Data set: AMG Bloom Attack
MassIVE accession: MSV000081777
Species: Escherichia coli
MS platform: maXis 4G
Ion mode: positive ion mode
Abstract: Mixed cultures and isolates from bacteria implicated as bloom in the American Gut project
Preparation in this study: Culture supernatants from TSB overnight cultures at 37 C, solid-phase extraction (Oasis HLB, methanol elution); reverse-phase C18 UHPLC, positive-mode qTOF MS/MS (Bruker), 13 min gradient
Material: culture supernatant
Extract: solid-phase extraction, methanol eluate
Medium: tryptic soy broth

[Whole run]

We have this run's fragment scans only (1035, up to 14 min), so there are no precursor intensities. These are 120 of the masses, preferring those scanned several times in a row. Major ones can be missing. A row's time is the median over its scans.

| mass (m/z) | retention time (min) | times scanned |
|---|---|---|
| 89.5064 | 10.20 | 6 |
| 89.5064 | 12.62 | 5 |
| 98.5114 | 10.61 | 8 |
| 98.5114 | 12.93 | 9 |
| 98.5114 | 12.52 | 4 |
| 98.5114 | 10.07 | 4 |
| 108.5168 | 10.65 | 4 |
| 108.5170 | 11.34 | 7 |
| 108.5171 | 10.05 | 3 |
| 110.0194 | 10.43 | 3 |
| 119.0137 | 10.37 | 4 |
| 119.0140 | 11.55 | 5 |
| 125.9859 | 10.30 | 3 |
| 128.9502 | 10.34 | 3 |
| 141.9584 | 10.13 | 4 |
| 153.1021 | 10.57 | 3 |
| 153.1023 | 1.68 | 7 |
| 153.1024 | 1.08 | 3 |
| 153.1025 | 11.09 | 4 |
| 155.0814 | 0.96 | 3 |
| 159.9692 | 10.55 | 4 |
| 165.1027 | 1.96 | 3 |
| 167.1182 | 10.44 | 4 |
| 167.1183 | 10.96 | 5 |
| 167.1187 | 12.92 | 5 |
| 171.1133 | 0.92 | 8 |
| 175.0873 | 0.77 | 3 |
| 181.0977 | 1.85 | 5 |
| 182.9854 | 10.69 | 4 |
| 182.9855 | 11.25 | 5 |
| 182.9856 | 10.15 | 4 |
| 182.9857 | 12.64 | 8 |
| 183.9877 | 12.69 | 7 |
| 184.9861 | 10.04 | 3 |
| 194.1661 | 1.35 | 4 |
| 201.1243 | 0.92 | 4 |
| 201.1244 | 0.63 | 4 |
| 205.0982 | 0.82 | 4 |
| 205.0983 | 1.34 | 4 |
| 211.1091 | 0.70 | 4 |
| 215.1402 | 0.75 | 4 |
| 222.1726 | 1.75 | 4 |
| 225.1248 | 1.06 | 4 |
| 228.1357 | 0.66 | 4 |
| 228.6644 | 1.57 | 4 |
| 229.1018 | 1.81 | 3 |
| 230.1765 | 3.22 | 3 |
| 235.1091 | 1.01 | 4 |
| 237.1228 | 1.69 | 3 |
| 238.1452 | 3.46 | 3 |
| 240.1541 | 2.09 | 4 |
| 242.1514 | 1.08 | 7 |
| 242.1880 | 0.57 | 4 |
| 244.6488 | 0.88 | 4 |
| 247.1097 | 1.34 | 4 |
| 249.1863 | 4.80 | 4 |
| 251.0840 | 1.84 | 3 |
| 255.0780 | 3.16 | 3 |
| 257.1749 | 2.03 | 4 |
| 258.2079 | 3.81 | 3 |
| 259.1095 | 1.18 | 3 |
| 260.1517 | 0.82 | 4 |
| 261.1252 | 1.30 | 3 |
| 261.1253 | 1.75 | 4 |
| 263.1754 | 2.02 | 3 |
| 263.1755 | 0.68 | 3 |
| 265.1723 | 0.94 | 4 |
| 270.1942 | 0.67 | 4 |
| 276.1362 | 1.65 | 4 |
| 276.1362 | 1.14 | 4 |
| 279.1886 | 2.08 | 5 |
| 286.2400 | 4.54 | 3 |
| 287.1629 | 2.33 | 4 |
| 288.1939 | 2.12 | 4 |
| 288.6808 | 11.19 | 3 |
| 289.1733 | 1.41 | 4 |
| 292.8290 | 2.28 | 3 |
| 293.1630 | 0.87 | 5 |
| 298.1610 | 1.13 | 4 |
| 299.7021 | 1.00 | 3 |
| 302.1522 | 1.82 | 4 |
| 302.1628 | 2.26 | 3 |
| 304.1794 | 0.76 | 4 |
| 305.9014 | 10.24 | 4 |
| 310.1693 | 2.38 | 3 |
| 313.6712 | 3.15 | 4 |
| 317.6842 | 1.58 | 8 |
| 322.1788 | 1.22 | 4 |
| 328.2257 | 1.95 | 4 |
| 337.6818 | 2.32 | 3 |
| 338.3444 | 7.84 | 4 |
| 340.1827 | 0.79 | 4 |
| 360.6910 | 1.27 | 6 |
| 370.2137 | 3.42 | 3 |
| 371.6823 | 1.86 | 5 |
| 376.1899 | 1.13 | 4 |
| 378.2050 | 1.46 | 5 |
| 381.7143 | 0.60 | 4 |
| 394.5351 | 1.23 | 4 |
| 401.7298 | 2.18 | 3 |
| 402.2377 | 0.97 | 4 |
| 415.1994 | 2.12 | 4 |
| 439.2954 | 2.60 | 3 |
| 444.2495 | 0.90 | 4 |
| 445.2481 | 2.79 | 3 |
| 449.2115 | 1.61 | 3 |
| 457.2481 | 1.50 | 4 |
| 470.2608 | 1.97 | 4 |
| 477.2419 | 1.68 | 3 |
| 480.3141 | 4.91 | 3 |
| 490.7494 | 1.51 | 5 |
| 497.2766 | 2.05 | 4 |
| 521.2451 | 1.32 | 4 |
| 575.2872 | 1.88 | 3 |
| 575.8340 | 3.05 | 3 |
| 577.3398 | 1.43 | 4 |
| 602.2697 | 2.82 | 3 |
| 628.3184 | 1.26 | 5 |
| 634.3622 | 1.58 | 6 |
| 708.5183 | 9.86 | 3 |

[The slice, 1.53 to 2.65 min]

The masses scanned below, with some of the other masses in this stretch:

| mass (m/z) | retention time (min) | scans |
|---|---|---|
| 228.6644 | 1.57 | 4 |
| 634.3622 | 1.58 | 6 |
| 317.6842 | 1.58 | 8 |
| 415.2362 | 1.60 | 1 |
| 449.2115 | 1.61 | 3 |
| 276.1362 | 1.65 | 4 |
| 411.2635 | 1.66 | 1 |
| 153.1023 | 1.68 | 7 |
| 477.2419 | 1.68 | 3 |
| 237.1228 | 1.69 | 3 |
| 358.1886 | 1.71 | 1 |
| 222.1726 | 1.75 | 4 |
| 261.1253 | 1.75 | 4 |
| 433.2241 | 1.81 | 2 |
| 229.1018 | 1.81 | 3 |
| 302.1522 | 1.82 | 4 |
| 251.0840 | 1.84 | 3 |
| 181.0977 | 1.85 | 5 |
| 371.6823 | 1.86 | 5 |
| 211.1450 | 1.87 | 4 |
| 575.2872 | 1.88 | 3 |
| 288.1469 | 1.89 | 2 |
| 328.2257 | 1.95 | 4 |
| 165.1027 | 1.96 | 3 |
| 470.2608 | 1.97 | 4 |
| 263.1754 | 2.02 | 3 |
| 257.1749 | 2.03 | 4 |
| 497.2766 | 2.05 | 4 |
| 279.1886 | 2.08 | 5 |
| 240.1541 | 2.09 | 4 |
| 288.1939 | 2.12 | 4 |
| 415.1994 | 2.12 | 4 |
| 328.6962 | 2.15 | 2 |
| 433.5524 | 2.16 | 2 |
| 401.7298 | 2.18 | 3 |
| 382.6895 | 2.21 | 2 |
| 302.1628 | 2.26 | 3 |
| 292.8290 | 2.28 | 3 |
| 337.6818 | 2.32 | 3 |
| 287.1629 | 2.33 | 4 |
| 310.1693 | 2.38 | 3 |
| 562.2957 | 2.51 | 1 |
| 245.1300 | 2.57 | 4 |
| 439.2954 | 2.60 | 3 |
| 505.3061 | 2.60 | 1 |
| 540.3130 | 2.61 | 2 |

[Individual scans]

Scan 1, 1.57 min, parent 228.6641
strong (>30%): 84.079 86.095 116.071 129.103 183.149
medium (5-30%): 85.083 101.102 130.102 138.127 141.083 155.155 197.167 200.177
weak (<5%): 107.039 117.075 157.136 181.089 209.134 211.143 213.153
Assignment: Formula: undetermined. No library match.

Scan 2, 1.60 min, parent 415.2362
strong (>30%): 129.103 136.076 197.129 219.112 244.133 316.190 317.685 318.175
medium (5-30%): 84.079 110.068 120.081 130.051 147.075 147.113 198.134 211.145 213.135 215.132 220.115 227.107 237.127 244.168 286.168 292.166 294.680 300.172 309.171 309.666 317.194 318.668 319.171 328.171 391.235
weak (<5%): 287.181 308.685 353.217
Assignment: Low-mass fragments fit 129.103 C6H13N2O+, 120.081 C8H10N+, 84.079 C5H10N+. Formula: undetermined. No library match.

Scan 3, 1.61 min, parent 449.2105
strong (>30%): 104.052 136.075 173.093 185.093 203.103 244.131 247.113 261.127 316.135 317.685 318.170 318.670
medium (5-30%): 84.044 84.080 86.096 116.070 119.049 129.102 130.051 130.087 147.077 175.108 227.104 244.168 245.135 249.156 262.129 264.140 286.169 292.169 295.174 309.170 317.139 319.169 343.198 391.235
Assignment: Tentative composition C18H33N4O7S+. A better scan would help confirm this.
Structure candidates for C18H32N4O7S [M+H]+, most likely first:
- CSCCC(NC(=O)C(NC(=O)C(N)C(C)O)C(C)O)C(=O)N1CCCC1C(=O)O, p=24%
- something else, p=76%

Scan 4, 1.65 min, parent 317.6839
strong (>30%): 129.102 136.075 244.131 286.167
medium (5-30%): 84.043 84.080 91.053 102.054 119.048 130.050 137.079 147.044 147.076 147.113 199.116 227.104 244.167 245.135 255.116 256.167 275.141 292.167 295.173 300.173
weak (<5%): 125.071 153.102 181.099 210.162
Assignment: Low-mass fragments fit 102.054 C4H8NO2+, 84.080 C5H10N+. Formula: undetermined. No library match.

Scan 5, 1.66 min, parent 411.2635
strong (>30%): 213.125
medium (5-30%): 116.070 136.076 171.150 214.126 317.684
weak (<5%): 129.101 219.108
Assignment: [M+H]+ of C20H34N4O5; probably CC(C)C(N)C(=O)NC(C(=O)N1CCCC1C(=O)N1CCCC1C(=O)O)C(C)C or a near isomer. Likely class: Polypeptides.

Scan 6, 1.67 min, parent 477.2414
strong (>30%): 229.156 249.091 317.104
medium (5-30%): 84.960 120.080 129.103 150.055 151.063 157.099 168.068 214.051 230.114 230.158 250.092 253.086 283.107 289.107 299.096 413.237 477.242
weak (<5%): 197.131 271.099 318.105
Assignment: Ion C20H37N4O7S+, likely [M+H]+ of C20H36N4O7S; structure open.

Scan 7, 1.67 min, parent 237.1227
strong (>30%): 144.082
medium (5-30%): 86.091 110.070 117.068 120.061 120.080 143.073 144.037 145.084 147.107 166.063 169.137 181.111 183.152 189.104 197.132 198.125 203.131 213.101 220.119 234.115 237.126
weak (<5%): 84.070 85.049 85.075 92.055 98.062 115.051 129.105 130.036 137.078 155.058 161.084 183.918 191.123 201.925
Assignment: Tentative composition C12H17N2O3+. A better scan would help confirm this.

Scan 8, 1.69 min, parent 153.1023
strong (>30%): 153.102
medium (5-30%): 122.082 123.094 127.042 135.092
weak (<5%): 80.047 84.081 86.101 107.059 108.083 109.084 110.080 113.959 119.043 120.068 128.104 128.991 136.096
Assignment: Neutral losses: H2O to 135.092. The ion is C8H13N2O+. A better scan would help confirm this.

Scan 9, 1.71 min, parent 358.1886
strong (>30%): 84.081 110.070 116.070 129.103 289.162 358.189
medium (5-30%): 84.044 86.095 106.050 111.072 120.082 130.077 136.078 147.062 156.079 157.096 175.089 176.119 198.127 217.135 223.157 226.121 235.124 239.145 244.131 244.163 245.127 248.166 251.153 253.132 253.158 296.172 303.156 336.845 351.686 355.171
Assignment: Low-mass fragments fit 116.070 C5H10NO2+, 86.095 C5H12N+, 84.081 C5H10N+. Formula: undetermined. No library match.

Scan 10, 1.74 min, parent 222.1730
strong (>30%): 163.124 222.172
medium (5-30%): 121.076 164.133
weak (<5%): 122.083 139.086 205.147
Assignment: Ion C11H20N5+, likely [M+H]+ of C11H19N5; structure open. A better scan would help confirm this.

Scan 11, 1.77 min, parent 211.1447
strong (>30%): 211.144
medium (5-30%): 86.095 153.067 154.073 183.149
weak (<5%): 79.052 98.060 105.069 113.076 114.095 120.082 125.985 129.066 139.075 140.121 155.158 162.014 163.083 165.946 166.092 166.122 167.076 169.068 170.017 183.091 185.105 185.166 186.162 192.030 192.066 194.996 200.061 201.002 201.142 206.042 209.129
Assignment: Neutral losses: CO to 183.149, CH3NO to 166.122, C3H9NO2 to 120.082. Tentatively Cyclo(proline-leucine), CC(C)CC1NC(=O)C2CCCN2C1=O or a related isomer (C11H18N2O2, [M+H]+).

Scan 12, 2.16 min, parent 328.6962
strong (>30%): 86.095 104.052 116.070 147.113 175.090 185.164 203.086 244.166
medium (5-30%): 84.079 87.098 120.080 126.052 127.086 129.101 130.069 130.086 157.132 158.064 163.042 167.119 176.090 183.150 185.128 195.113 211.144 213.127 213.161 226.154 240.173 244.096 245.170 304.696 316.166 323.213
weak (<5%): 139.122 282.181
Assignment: Low-mass fragments fit 116.070 C5H10NO2+, 86.095 C5H12N+, 84.079 C5H10N+. Formula: undetermined. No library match.

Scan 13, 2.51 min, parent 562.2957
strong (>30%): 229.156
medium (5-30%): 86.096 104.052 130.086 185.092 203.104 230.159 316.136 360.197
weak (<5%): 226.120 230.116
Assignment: Ion C24H44N5O8S+, likely [M+H]+ of C24H43N5O8S; structure open.

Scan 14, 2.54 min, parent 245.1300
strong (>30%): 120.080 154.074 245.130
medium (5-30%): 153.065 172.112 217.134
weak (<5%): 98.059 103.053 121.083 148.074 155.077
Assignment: The ion is C14H17N2O2+. Likely class: Carboxylic acids and derivatives.

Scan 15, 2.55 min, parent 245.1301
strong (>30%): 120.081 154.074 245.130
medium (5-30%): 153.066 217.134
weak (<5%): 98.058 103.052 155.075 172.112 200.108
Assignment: The ion is C14H17N2O2+. Likely class: Carboxylic acids and derivatives.

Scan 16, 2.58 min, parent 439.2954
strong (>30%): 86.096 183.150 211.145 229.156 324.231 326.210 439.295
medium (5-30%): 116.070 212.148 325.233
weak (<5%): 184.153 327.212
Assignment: Ion C22H39N4O5+, likely [M+H]+ of C22H38N4O5; structure open. Likely class: Polypeptides.
Structure candidates for C22H38N4O5 [M+H]+, most likely first:
- CC(C)CC(N)C(=O)N1CCCC1C(=O)NC(CC(C)C)C(=O)N1CCCC1C(=O)O (in silico), p=7%
- CCC(C)C(N)C(=O)N1CCCC1C(=O)NC(CC(C)C)C(=O)N1CCCC1C(=O)O (in silico), p=4%
- CCC(C)C(NC(=O)C1CCCN1C(=O)C(N)CC(C)C)C(=O)N1CCCC1C(=O)O (in silico), p=3%
- something else, p=86%

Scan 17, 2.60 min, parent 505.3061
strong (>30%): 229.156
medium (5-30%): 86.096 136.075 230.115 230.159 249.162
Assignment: Tentatively CCC(C)C(NC(=O)C1CCCN1C(=O)C(NC(=O)C(N)Cc1ccc(O)cc1)C(C)CC)C(=O)O or a related isomer (C26H40N4O6, [M+H]+). Likely class: Polypeptides.
Structure candidates for C26H40N4O6 [M+H]+, most likely first:
- CCC(C)C(NC(=O)C1CCCN1C(=O)C(NC(=O)C(N)Cc1ccc(O)cc1)C(C)CC)C(=O)O, p=38%
- CCC(C)C(NC(=O)C1CCCN1C(=O)C(CC(C)C)NC(=O)C(N)Cc1ccc(O)cc1)C(=O)O (in silico), p=3%
- CCC(C)C(NC(=O)C(N)Cc1ccc(O)cc1)C(=O)N1CCCC1C(=O)NC(CC(C)C)C(=O)O (in silico), p=3%
- something else, p=56%

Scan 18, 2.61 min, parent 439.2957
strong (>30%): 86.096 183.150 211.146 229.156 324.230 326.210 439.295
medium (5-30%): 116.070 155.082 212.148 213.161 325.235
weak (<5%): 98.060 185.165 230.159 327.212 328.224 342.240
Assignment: Ion C22H39N4O5+, likely [M+H]+ of C22H38N4O5; structure open. Likely class: Polypeptides.
Structure candidates for C22H38N4O5 [M+H]+, most likely first:
- CC(C)CC(N)C(=O)N1CCCC1C(=O)NC(CC(C)C)C(=O)N1CCCC1C(=O)O (in silico), p=7%
- CCC(C)C(N)C(=O)N1CCCC1C(=O)NC(CC(C)C)C(=O)N1CCCC1C(=O)O (in silico), p=4%
- CCC(C)C(NC(=O)C1CCCN1C(=O)C(N)CC(C)C)C(=O)N1CCCC1C(=O)O (in silico), p=3%
- something else, p=86%

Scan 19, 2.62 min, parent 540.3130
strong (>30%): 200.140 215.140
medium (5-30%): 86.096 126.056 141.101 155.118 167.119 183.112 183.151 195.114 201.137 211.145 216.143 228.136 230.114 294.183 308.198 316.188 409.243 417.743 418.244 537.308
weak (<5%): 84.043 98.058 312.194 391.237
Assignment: Low-mass fragments fit 126.056 C6H8NO2+, 86.096 C5H12N+. Formula: undetermined. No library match.

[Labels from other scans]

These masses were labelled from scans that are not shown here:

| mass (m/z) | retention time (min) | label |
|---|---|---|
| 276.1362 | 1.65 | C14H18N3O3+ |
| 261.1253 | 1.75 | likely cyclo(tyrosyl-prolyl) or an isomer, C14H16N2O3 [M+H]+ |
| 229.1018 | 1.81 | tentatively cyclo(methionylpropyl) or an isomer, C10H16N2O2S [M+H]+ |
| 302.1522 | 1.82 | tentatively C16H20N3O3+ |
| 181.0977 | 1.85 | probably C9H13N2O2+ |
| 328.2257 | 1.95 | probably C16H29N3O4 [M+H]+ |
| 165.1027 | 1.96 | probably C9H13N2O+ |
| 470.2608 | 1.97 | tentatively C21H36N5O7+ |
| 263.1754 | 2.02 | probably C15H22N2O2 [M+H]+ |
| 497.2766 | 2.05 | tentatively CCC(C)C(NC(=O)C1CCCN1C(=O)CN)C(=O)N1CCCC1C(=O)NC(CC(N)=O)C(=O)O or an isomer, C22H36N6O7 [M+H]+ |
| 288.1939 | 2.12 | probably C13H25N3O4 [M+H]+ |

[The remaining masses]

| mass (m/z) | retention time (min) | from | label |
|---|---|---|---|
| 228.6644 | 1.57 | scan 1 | not assigned |
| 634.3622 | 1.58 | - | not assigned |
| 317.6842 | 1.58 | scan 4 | not assigned |
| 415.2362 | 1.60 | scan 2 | not assigned |
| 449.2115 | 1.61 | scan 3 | tentatively C18H33N4O7S+ |
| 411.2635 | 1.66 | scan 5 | likely CC(C)C(N)C(=O)NC(C(=O)N1CCCC1C(=O)N1CCCC1C(=O)O)C(C)C or an isomer, C20H34N4O5 [M+H]+ |
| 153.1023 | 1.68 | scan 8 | probably C8H13N2O+ |
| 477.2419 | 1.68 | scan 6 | probably C20H36N4O7S [M+H]+ |
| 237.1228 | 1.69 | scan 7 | tentatively C12H17N2O3+ |
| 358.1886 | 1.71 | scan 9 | not assigned |
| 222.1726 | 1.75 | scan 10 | probably C11H19N5 [M+H]+ |
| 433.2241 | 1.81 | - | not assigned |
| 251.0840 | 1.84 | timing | probably [M+Na]+ of the molecule that gives 229.1018 (tentatively cyclo(methionylpropyl) or an isomer) |
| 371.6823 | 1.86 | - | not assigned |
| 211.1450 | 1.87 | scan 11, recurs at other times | tentatively Cyclo(proline-leucine) or an isomer, C11H18N2O2 [M+H]+ (perhaps background, or a peak's tail) |
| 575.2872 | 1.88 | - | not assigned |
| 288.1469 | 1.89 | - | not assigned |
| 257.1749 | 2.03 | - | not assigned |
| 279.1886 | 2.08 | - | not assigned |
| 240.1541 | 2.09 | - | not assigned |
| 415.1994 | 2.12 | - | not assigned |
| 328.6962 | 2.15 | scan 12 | not assigned |
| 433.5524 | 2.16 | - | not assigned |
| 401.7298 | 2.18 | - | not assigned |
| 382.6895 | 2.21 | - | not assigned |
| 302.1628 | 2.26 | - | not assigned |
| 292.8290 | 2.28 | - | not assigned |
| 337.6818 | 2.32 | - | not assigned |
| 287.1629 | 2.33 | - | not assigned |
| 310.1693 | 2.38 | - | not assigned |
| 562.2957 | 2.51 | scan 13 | probably C24H43N5O8S [M+H]+ |
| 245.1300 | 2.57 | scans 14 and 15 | C14H17N2O2+ |
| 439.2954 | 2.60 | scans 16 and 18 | probably C22H38N4O5 [M+H]+ |
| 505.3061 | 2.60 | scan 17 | tentatively CCC(C)C(NC(=O)C1CCCN1C(=O)C(NC(=O)C(N)Cc1ccc(O)cc1)C(C)CC)C(=O)O or an isomer, C26H40N4O6 [M+H]+ |
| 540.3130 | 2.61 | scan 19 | not assigned |

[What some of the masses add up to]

- At 1.81 min, 2 masses probably come from one molecule, tentatively cyclo(methionylpropyl) or an isomer (C10H16N2O2S): 229.1018 [M+H]+ and 251.0840 [M+Na]+.